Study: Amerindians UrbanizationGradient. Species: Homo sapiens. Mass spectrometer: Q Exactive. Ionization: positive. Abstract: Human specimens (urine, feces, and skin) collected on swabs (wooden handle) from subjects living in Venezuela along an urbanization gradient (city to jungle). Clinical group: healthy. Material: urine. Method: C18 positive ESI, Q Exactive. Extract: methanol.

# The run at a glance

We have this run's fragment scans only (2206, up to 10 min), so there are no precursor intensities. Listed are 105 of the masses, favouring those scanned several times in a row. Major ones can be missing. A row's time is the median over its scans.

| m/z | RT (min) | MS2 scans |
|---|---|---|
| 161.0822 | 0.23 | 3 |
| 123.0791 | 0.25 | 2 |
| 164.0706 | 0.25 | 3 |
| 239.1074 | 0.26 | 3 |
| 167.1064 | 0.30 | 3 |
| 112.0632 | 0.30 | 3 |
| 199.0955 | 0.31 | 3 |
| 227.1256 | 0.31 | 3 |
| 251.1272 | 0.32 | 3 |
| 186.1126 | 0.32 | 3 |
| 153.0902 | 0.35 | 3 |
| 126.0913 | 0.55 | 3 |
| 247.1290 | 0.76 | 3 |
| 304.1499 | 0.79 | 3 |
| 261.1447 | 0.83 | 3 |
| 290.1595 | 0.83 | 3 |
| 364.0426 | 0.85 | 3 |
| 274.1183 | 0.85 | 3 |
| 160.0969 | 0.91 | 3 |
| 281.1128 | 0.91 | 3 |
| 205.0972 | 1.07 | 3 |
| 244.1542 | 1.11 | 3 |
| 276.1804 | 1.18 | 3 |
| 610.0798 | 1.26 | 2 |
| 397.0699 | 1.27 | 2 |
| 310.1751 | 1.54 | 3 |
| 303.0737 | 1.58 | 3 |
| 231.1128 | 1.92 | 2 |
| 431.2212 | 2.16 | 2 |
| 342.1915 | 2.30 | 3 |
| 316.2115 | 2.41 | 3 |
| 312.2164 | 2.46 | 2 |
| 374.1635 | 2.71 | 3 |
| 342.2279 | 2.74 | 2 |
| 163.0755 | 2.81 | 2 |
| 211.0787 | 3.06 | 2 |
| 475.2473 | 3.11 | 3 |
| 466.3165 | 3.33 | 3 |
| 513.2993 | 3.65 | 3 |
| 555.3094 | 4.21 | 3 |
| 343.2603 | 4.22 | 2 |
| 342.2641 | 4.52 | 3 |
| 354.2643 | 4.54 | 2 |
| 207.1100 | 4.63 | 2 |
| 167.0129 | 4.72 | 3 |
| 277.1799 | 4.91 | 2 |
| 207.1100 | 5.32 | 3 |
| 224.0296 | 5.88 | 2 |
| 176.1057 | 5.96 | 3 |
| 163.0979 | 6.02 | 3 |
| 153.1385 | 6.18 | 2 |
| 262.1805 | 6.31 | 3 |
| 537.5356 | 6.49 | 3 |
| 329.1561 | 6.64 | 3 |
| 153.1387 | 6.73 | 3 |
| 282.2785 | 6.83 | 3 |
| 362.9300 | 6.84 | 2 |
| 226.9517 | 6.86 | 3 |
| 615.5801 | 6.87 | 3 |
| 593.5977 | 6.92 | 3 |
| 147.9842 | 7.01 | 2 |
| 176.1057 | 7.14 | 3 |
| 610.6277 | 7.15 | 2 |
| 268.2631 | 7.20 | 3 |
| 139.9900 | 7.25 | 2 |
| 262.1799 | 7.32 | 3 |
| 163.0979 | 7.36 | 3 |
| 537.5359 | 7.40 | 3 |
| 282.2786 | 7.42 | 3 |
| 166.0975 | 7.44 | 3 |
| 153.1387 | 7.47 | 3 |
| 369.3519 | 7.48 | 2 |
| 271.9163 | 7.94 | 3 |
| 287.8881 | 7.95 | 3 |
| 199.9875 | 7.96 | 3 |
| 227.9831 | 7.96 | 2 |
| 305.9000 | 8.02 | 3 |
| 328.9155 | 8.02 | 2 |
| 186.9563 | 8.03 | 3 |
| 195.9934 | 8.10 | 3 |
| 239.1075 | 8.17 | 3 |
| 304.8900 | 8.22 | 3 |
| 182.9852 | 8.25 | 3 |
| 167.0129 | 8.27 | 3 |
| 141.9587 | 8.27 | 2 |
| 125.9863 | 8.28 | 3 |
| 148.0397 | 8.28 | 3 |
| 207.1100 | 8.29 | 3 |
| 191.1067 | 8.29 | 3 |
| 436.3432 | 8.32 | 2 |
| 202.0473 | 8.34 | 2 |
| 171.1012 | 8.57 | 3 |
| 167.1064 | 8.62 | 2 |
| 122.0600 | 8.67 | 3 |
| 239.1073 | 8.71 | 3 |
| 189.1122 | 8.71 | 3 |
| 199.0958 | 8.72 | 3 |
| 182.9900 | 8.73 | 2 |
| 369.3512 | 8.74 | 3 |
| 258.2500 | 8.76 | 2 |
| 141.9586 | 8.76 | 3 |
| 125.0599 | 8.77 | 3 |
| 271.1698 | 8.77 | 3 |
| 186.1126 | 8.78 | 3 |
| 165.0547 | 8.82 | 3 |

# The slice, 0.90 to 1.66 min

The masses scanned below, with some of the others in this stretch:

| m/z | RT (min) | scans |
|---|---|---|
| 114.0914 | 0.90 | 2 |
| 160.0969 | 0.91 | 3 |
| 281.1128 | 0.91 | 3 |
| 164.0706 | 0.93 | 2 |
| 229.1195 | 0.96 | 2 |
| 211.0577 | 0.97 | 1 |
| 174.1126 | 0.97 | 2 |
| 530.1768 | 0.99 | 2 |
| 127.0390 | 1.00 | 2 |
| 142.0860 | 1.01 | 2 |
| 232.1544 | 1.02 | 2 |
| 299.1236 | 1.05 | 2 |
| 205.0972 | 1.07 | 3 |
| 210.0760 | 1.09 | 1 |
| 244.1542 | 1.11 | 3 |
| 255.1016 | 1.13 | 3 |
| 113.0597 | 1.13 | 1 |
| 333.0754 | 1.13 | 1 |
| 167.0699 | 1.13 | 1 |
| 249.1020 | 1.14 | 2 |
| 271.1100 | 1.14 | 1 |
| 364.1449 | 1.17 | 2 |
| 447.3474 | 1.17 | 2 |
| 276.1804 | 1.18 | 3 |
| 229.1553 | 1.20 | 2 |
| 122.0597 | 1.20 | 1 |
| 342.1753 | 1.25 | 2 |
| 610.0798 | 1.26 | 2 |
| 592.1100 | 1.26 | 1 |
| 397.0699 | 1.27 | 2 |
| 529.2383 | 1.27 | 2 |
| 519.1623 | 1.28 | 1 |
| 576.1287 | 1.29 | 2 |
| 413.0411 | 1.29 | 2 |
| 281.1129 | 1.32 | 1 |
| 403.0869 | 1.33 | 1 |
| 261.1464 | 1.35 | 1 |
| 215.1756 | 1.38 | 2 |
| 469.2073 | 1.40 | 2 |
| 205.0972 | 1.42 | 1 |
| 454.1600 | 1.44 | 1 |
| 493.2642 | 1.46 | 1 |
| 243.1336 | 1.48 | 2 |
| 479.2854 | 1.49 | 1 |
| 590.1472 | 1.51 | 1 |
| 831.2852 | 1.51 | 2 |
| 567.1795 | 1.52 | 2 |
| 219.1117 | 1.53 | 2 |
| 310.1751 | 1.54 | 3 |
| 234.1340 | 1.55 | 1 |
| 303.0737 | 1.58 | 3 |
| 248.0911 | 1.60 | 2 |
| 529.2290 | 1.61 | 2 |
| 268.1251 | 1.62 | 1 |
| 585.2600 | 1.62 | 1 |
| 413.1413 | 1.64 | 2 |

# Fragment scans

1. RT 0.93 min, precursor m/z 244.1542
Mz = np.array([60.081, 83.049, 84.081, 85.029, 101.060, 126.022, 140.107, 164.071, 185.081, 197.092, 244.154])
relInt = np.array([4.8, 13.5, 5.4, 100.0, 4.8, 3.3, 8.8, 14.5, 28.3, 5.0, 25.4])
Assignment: [M]+ of CAR 5:1, C12H22NO4; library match, given at the level the spectrum supports.
Annotated peaks: 60.081 = C3H10N+; 83.049 = C5H7O+; 85.029 = C4H5O2+; 101.060 = C5H9O2+; 185.081 = C9H13O4+ (loss of C3H9N); 244.154 = C12H22NO4+ (precursor)

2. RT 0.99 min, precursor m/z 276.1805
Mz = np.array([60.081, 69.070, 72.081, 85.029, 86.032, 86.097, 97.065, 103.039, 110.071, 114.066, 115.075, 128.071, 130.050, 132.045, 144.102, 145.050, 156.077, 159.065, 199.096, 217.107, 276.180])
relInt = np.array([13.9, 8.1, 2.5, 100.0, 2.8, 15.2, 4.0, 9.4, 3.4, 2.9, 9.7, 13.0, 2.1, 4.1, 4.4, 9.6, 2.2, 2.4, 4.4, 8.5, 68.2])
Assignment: [M+H]+ of CAR 6:0;O, C13H25NO5 (rule-based lipid annotation). The places of the oxygens and of any double bond are not determined.
Annotated peaks: 60.081 = C3H10N+; 69.070 = C5H9+; 85.029 = C4H5O2+; 86.097 = C5H12N+; 103.039 = C4H7O3+; 115.075 = C6H11O2+; 128.071 = C6H10NO2+; 132.045 = C8H6NO+; 144.102 = C7H14NO2+; 145.050 = C6H9O4+; 199.096 = C10H15O4+; 217.107 = C10H17O5+ (loss of C3H9N); 276.180 = C13H26NO5+ (precursor)

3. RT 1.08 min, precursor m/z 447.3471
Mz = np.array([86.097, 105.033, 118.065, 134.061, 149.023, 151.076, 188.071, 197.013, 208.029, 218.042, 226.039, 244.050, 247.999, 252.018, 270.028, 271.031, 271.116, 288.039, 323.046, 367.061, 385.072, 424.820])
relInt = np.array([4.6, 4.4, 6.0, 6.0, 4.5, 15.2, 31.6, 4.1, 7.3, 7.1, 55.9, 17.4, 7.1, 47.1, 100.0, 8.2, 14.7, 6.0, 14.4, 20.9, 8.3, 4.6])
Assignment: Ion formula probably C28H47O4+. A better scan would help confirm this. Much of the strong signal is not assigned to this ion.

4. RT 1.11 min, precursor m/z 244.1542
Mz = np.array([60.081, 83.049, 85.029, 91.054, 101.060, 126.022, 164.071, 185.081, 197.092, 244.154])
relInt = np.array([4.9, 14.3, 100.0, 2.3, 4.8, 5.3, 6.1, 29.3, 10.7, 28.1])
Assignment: The ion is C12H22NO4+. (p = 1.00).
Annotated peaks: 60.081 = C3H10N+; 83.049 = C5H7O+; 85.029 = C4H5O2+; 101.060 = C5H9O2+; 164.071 = C9H10NO2+; 185.081 = C9H13O4+ (loss of C3H9N); 244.154 = C12H22NO4+ (precursor)

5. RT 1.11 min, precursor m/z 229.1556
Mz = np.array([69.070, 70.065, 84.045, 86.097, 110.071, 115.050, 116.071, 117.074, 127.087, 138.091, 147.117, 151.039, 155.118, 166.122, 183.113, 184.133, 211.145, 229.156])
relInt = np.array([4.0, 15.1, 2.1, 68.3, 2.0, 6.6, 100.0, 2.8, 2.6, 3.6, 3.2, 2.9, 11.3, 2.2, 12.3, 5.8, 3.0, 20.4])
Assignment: Ion C11H21N2O3+, likely [M+H]+ of C11H20N2O3; structure open. (p = 0.85). Likely class: Carboxylic acids and derivatives.
Annotated peaks: 69.070 = C5H9+; 70.065 = C4H8N+; 86.097 = C5H12N+; 115.050 = C4H7N2O2+; 116.071 = C5H10NO2+; 155.118 = C8H15N2O+ (loss of C3H6O2); 183.113 = C9H15N2O2+ (loss of C2H6O); 184.133 = C10H18NO2+ (loss of CH3NO); 229.156 = C11H21N2O3+ (precursor)

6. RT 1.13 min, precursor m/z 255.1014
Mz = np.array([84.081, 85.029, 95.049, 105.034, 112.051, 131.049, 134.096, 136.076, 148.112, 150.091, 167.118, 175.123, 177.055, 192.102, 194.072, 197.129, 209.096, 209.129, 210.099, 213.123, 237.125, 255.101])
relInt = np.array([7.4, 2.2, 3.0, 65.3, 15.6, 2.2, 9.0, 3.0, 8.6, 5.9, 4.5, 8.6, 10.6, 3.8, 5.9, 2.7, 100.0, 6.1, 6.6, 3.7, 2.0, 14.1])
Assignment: Likely Ketoprofen, CC(C(=O)O)c1cccc(C(=O)c2ccccc2)c1 (C16H14O3, [M+H]+). (p = 0.71). Likely class: Benzene and substituted derivatives.
Annotated peaks: 105.034 = C7H5O+ benzoyl; 177.055 = C10H9O3+ (*C(=O)c1cccc(C(C)C(=O)O)c1); 209.096 = C15H13O+ (loss of CH2O2); 255.101 = C16H15O3+ (precursor)
Candidates for C16H14O3 [M+H]+, with the chance of each: Ketoprofen, CC(C(=O)O)c1cccc(C(=O)c2ccccc2)c1: 0.71; 2-(3-benzoyl-2-methylphenyl)acetic acid, Cc1c(CC(=O)O)cccc1C(=O)c1ccccc1: 0.03; other: 0.26

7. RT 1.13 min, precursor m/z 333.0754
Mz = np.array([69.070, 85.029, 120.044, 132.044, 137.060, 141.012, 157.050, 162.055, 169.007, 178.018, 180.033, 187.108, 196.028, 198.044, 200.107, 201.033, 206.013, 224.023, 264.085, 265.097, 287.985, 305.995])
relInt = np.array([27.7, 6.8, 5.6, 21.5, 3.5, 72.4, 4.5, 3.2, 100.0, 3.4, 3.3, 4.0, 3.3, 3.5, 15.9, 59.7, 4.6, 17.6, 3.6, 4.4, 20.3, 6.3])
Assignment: Likely COC(=O)Cc1cn(C2OC(CO)C(O)C2O)c(=S)[nH]c1=O (C12H16N2O7S, [M+H]+). (p = 0.71).
Annotated peaks: 69.070 = C5H9+; 85.029 = C4H5O2+; 120.044 = C7H6NO+; 132.044 = C8H6NO+; 141.012 = C5H5N2OS+; 157.050 = C7H9O4+; 169.007 = C6H5N2O2S+; 187.108 = C8H15N2O3+; 201.033 = C7H9N2O3S+ (*n1cc(CC(=O)OC)c(=O)[nH]c1=S); 206.013 = C6H8NO5S+; 224.023 = C6H10NO6S+
Candidates, with the chance of each: COC(=O)Cc1cn(C2OC(CO)C(O)C2O)c(=S)[nH]c1=O as [M+H]+: 0.71; COC(=O)CSc1[nH]c(=O)cc[n+]1C1OC(CO)C(O)C1O as [M+H]+: 0.04; other: 0.25

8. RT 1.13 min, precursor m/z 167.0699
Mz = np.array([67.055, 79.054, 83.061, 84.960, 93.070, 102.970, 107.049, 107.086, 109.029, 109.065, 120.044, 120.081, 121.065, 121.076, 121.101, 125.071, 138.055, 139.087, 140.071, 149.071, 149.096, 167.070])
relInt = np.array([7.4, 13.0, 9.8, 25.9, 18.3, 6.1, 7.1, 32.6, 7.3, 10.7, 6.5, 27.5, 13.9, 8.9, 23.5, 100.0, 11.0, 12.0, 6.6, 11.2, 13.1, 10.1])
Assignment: Neutral losses: CH2O2 to 121.065, C2H2O3 to 93.070. By mass alone: 121.076 C7H9N2+, 107.086 C8H11+, 93.070 C7H9+, 79.054 C6H7+, 67.055 C5H7+.

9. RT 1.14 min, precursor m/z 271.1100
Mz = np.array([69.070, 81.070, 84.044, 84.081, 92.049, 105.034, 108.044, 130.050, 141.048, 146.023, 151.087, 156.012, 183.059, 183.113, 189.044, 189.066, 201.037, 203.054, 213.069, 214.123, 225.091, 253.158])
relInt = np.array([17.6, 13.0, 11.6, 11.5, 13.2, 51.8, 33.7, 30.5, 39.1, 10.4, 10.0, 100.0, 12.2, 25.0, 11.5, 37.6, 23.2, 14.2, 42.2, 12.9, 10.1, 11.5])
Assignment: By mass alone: 151.087 C8H11N2O+, 130.050 C5H8NO3+, 92.049 C6H6N+, 84.081 C5H10N+, 84.044 C4H6NO+, 81.070 C6H9+, 69.070 C5H9+. Formula candidates: C12H19N2O3S+, score 0.13.

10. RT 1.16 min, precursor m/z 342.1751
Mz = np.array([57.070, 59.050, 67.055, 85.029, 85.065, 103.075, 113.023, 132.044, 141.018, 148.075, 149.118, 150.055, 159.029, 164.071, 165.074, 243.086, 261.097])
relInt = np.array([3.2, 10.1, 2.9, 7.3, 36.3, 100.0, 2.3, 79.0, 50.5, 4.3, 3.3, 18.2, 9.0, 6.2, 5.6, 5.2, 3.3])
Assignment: The ion is C13H28NO9+. (p = 0.98). Likely class: Organooxygen compounds.
Annotated peaks: 59.050 = C3H7O+; 85.029 = C4H5O2+; 85.065 = C5H9O+; 103.075 = C5H11O2+; 141.018 = C6H5O4+; 150.055 = C8H8NO2+; 159.029 = C6H7O5+; 164.071 = C9H10NO2+; 243.086 = C11H15O6+

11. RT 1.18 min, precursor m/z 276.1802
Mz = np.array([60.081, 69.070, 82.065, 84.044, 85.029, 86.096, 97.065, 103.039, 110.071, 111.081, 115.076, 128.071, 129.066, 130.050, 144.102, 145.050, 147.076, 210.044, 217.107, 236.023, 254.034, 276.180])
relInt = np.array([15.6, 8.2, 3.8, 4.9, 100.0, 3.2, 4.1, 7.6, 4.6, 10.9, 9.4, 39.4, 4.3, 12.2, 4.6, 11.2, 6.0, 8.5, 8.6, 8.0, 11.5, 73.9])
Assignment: acylcarnitine; CAR 6:0;O; C13H25NO5; [M+H]+.
Annotated peaks: 60.081 = C3H10N+; 69.070 = C5H9+; 84.044 = C4H6NO+; 85.029 = C4H5O2+; 97.065 = C6H9O+; 103.039 = C4H7O3+; 111.081 = C7H11O+; 115.076 = C6H11O2+; 128.071 = C6H10NO2+; 130.050 = C5H8NO3+; 144.102 = C7H14NO2+; 145.050 = C6H9O4+; 217.107 = C10H17O5+ (loss of C3H9N); 276.180 = C13H26NO5+ (precursor)

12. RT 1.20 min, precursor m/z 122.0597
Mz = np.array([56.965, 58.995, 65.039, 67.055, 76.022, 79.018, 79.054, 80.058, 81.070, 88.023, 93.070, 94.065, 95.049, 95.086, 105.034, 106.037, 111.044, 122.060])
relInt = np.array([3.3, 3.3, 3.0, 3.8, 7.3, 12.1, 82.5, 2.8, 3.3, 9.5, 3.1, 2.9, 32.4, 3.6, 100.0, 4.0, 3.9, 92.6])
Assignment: The ion is C7H8NO+. (p = 1.00). Likely class: Benzene and substituted derivatives.
Annotated peaks: 79.018 = C5H3O+ (loss of C2H5N); 79.054 = C6H7+ (loss of HNCO); 95.049 = C6H7O+ (loss of HCN); 105.034 = C7H5O+ (loss of NH3); 122.060 = C7H8NO+ (precursor)

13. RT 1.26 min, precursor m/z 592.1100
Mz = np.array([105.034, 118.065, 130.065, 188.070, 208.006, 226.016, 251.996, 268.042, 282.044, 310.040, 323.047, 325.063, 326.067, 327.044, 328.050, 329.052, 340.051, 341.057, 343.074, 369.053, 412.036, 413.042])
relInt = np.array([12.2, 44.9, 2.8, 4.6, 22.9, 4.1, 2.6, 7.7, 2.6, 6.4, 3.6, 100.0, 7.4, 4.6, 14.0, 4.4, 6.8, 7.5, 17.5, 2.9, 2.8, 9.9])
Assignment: Ion formula probably C23H26N7O6S3+. (p = 0.53).
Annotated peaks: 105.034 = C7H5O+; 118.065 = C8H8N+; 226.016 = C9H8NO4S+

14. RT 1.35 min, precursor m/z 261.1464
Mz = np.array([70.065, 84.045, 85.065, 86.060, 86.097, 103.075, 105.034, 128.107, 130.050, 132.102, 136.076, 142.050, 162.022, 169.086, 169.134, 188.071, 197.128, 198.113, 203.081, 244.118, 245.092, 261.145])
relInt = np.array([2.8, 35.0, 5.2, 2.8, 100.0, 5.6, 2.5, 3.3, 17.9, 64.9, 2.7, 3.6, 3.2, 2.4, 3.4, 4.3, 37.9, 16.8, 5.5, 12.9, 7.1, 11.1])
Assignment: Tentatively gamma-Glutamylleucine, CC(C)CC(NC(=O)CCC(N)C(=O)O)C(=O)O or a related isomer (C11H20N2O5, [M+H]+). (p = 0.65).
Annotated peaks: 84.045 = C4H6NO+; 85.065 = C5H9O+; 86.097 = C5H12N+; 103.075 = C5H11O2+; 130.050 = C5H8NO3+; 132.102 = C6H14NO2+; 197.128 = C10H17N2O2+ (loss of CH2O2 + H2O); 198.113 = C10H16NO3+ (loss of CH5NO2); 244.118 = C11H18NO5+ (loss of NH3); 261.145 = C11H21N2O5+ (precursor)
Candidates for C11H20N2O5 [M+H]+, with the chance of each: gamma-Glutamylleucine, CC(C)CC(NC(=O)CCC(N)C(=O)O)C(=O)O: 0.37; gamma-Glu-Ile, CCC(C)C(NC(=O)CCC(N)C(=O)O)C(=O)O: 0.11; 2-[[(4S)-4-amino-4-carboxybutanoyl]amino]hexanoic acid, CCCCC(NC(=O)CCC(N)C(=O)O)C(=O)O: 0.03; other: 0.49

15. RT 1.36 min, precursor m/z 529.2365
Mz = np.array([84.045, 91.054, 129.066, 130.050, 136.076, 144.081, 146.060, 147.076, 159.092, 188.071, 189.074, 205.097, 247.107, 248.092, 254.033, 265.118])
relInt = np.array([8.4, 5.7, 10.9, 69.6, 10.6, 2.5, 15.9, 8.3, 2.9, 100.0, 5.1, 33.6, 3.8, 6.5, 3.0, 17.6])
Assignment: By mass alone: 147.076 C5H11N2O3+, 130.050 C5H8NO3+, 129.066 C5H9N2O2+, 91.054 C7H7+, 84.045 C4H6NO+. Formula candidates: C28H37N2O6S+, score 0.15.

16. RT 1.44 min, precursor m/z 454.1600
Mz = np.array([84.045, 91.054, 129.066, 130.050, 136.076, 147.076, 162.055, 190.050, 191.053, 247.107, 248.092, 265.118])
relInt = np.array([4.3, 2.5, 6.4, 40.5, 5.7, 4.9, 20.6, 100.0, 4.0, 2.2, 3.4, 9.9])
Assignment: Ion formula probably C18H29N3NaO7S+. This ion alone may not settle the call. (p = 0.70).
Annotated peaks: 84.045 = C4H6NO+; 129.066 = C5H9N2O2+; 130.050 = C5H8NO3+; 136.076 = C8H10NO+; 147.076 = C5H11N2O3+; 162.055 = C9H8NO2+; 265.118 = C13H17N2O4+

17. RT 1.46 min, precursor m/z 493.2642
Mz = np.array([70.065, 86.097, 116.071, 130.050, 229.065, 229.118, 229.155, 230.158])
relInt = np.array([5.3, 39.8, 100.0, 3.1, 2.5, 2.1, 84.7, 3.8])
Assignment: Ion formula probably C24H37N4O7+. (p = 0.66).
Annotated peaks: 70.065 = C4H8N+; 86.097 = C5H12N+; 116.071 = C5H10NO2+; 229.155 = C11H21N2O3+

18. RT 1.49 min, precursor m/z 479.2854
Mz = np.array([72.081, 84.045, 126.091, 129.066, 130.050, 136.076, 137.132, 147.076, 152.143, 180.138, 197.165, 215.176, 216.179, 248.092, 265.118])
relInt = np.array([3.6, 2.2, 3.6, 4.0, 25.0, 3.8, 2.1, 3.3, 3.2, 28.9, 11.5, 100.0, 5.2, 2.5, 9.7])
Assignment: By mass alone: 130.050 C5H8NO3+. Formula candidates: C24H39N4O6+, score 0.12.

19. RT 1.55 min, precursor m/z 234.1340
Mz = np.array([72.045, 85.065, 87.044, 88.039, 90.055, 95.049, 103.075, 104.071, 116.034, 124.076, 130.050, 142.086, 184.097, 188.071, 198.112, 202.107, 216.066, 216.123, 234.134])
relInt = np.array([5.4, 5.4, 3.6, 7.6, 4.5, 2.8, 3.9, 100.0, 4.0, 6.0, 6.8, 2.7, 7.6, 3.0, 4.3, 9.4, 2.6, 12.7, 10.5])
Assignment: [M+H]+ of C10H19NO5; best candidate, uncertain: Methyl pantothenate, COC(=O)CCNC(=O)C(O)C(C)(C)CO. (p = 0.65). Likely class: Carboxylic acids and derivatives.
Annotated peaks: 72.045 = C3H6NO+; 85.065 = C5H9O+; 88.039 = C3H6NO2+; 90.055 = C3H8NO2+; 104.071 = C4H10NO2+; 116.034 = C4H6NO3+; 124.076 = C7H10NO+; 130.050 = C5H8NO3+; 184.097 = C9H14NO3+; 198.112 = C10H16NO3+ (loss of 2 H2O); 202.107 = C9H16NO4+ (loss of CH4O); 216.123 = C10H18NO4+ (loss of H2O); 234.134 = C10H20NO5+ (precursor)
Candidates for C10H19NO5 [M+H]+, with the chance of each: Methyl pantothenate, COC(=O)CCNC(=O)C(O)C(C)(C)CO: 0.65; other: 0.35

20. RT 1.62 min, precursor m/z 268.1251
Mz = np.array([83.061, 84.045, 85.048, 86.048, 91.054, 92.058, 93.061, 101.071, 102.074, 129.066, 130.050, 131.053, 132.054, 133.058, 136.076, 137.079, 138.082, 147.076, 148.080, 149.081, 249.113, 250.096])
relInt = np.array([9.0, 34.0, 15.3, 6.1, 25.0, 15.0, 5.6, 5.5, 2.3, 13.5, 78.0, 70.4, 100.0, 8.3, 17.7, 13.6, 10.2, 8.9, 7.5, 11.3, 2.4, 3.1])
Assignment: By mass alone: 147.076 C5H11N2O3+, 130.050 C5H8NO3+, 129.066 C5H9N2O2+, 101.071 C4H9N2O+, 84.045 C4H6NO+, 83.061 C4H7N2+. Often a marker: 84.045 (glutamate or glutamine fragment); isomers are possible.

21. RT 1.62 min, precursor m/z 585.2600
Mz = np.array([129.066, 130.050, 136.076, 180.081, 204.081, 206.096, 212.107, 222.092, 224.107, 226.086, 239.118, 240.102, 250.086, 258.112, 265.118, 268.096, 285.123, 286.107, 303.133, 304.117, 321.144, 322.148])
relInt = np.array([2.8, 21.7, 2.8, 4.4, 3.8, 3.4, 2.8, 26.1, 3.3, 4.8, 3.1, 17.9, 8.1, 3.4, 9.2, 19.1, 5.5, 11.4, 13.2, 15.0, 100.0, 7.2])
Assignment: By mass alone: 130.050 C5H8NO3+. Formula candidates: C34H37N2O7+, score 0.10.

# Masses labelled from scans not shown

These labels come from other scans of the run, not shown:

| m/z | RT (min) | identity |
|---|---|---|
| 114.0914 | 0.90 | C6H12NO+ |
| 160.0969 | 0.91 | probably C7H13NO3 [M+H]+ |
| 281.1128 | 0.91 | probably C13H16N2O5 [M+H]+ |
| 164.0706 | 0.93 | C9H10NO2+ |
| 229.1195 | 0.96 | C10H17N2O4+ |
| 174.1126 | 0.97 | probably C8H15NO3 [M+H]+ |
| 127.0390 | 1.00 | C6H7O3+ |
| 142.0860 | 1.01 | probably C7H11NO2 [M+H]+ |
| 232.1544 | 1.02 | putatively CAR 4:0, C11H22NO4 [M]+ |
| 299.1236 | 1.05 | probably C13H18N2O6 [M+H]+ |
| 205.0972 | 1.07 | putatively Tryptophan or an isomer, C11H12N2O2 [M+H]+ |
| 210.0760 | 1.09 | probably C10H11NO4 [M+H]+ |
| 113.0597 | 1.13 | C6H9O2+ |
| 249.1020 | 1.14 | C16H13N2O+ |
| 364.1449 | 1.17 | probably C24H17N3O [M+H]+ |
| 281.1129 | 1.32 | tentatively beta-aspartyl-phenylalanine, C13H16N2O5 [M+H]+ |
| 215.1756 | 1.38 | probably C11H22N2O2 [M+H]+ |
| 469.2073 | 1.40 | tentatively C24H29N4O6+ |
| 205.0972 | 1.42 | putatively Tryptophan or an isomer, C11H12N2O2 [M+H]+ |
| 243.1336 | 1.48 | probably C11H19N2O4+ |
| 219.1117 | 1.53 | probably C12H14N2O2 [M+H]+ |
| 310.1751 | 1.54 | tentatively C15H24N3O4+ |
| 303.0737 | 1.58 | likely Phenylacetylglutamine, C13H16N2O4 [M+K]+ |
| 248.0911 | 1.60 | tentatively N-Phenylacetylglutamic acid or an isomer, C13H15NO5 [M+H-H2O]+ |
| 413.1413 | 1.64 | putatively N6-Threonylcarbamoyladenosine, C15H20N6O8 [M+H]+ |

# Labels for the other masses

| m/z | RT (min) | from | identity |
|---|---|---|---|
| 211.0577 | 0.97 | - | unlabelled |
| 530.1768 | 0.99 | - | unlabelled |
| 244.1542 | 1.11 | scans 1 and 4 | putatively CAR 5:1, C12H22NO4 [M]+ |
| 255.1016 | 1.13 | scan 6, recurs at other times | likely Ketoprofen, C16H14O3 [M+H]+ (perhaps background, or a peak's tail) |
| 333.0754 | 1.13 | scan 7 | likely COC(=O)Cc1cn(C2OC(CO)C(O)C2O)c(=S)[nH]c1=O, C12H16N2O7S [M+H]+ |
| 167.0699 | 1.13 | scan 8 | unlabelled |
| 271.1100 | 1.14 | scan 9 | unlabelled |
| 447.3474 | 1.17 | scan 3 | tentatively C28H47O4+ (the spectrum may be mixed) |
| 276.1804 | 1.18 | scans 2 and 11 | CAR 6:0;O, C13H25NO5 [M+H]+ |
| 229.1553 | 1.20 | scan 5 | probably C11H20N2O3 [M+H]+ |
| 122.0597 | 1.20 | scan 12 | C7H8NO+ |
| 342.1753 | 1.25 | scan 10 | C13H28NO9+ |
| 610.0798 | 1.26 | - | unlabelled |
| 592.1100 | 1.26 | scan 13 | tentatively C23H26N7O6S3+ |
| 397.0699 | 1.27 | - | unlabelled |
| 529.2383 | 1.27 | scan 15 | unlabelled |
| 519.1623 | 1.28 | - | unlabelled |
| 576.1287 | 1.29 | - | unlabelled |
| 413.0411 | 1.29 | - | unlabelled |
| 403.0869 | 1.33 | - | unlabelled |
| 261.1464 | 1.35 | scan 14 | tentatively gamma-Glutamylleucine or an isomer, C11H20N2O5 [M+H]+ |
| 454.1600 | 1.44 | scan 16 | tentatively C18H29N3NaO7S+ |
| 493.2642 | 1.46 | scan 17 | tentatively C24H37N4O7+ |
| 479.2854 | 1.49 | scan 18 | unlabelled |
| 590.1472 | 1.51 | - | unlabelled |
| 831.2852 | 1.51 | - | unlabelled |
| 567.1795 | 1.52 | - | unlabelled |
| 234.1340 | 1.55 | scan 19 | tentatively Methyl pantothenate, C10H19NO5 [M+H]+ |
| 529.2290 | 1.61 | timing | probably [2M+H]+ of the molecule that gives 303.0737 (likely Phenylacetylglutamine) |
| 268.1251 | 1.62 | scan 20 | unlabelled |
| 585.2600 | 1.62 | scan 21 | unlabelled |

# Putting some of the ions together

- At 1.58 min, 2 masses probably come from one molecule, likely Phenylacetylglutamine (C13H16N2O4): 303.0737 [M+K]+ and 529.2290 [2M+H]+.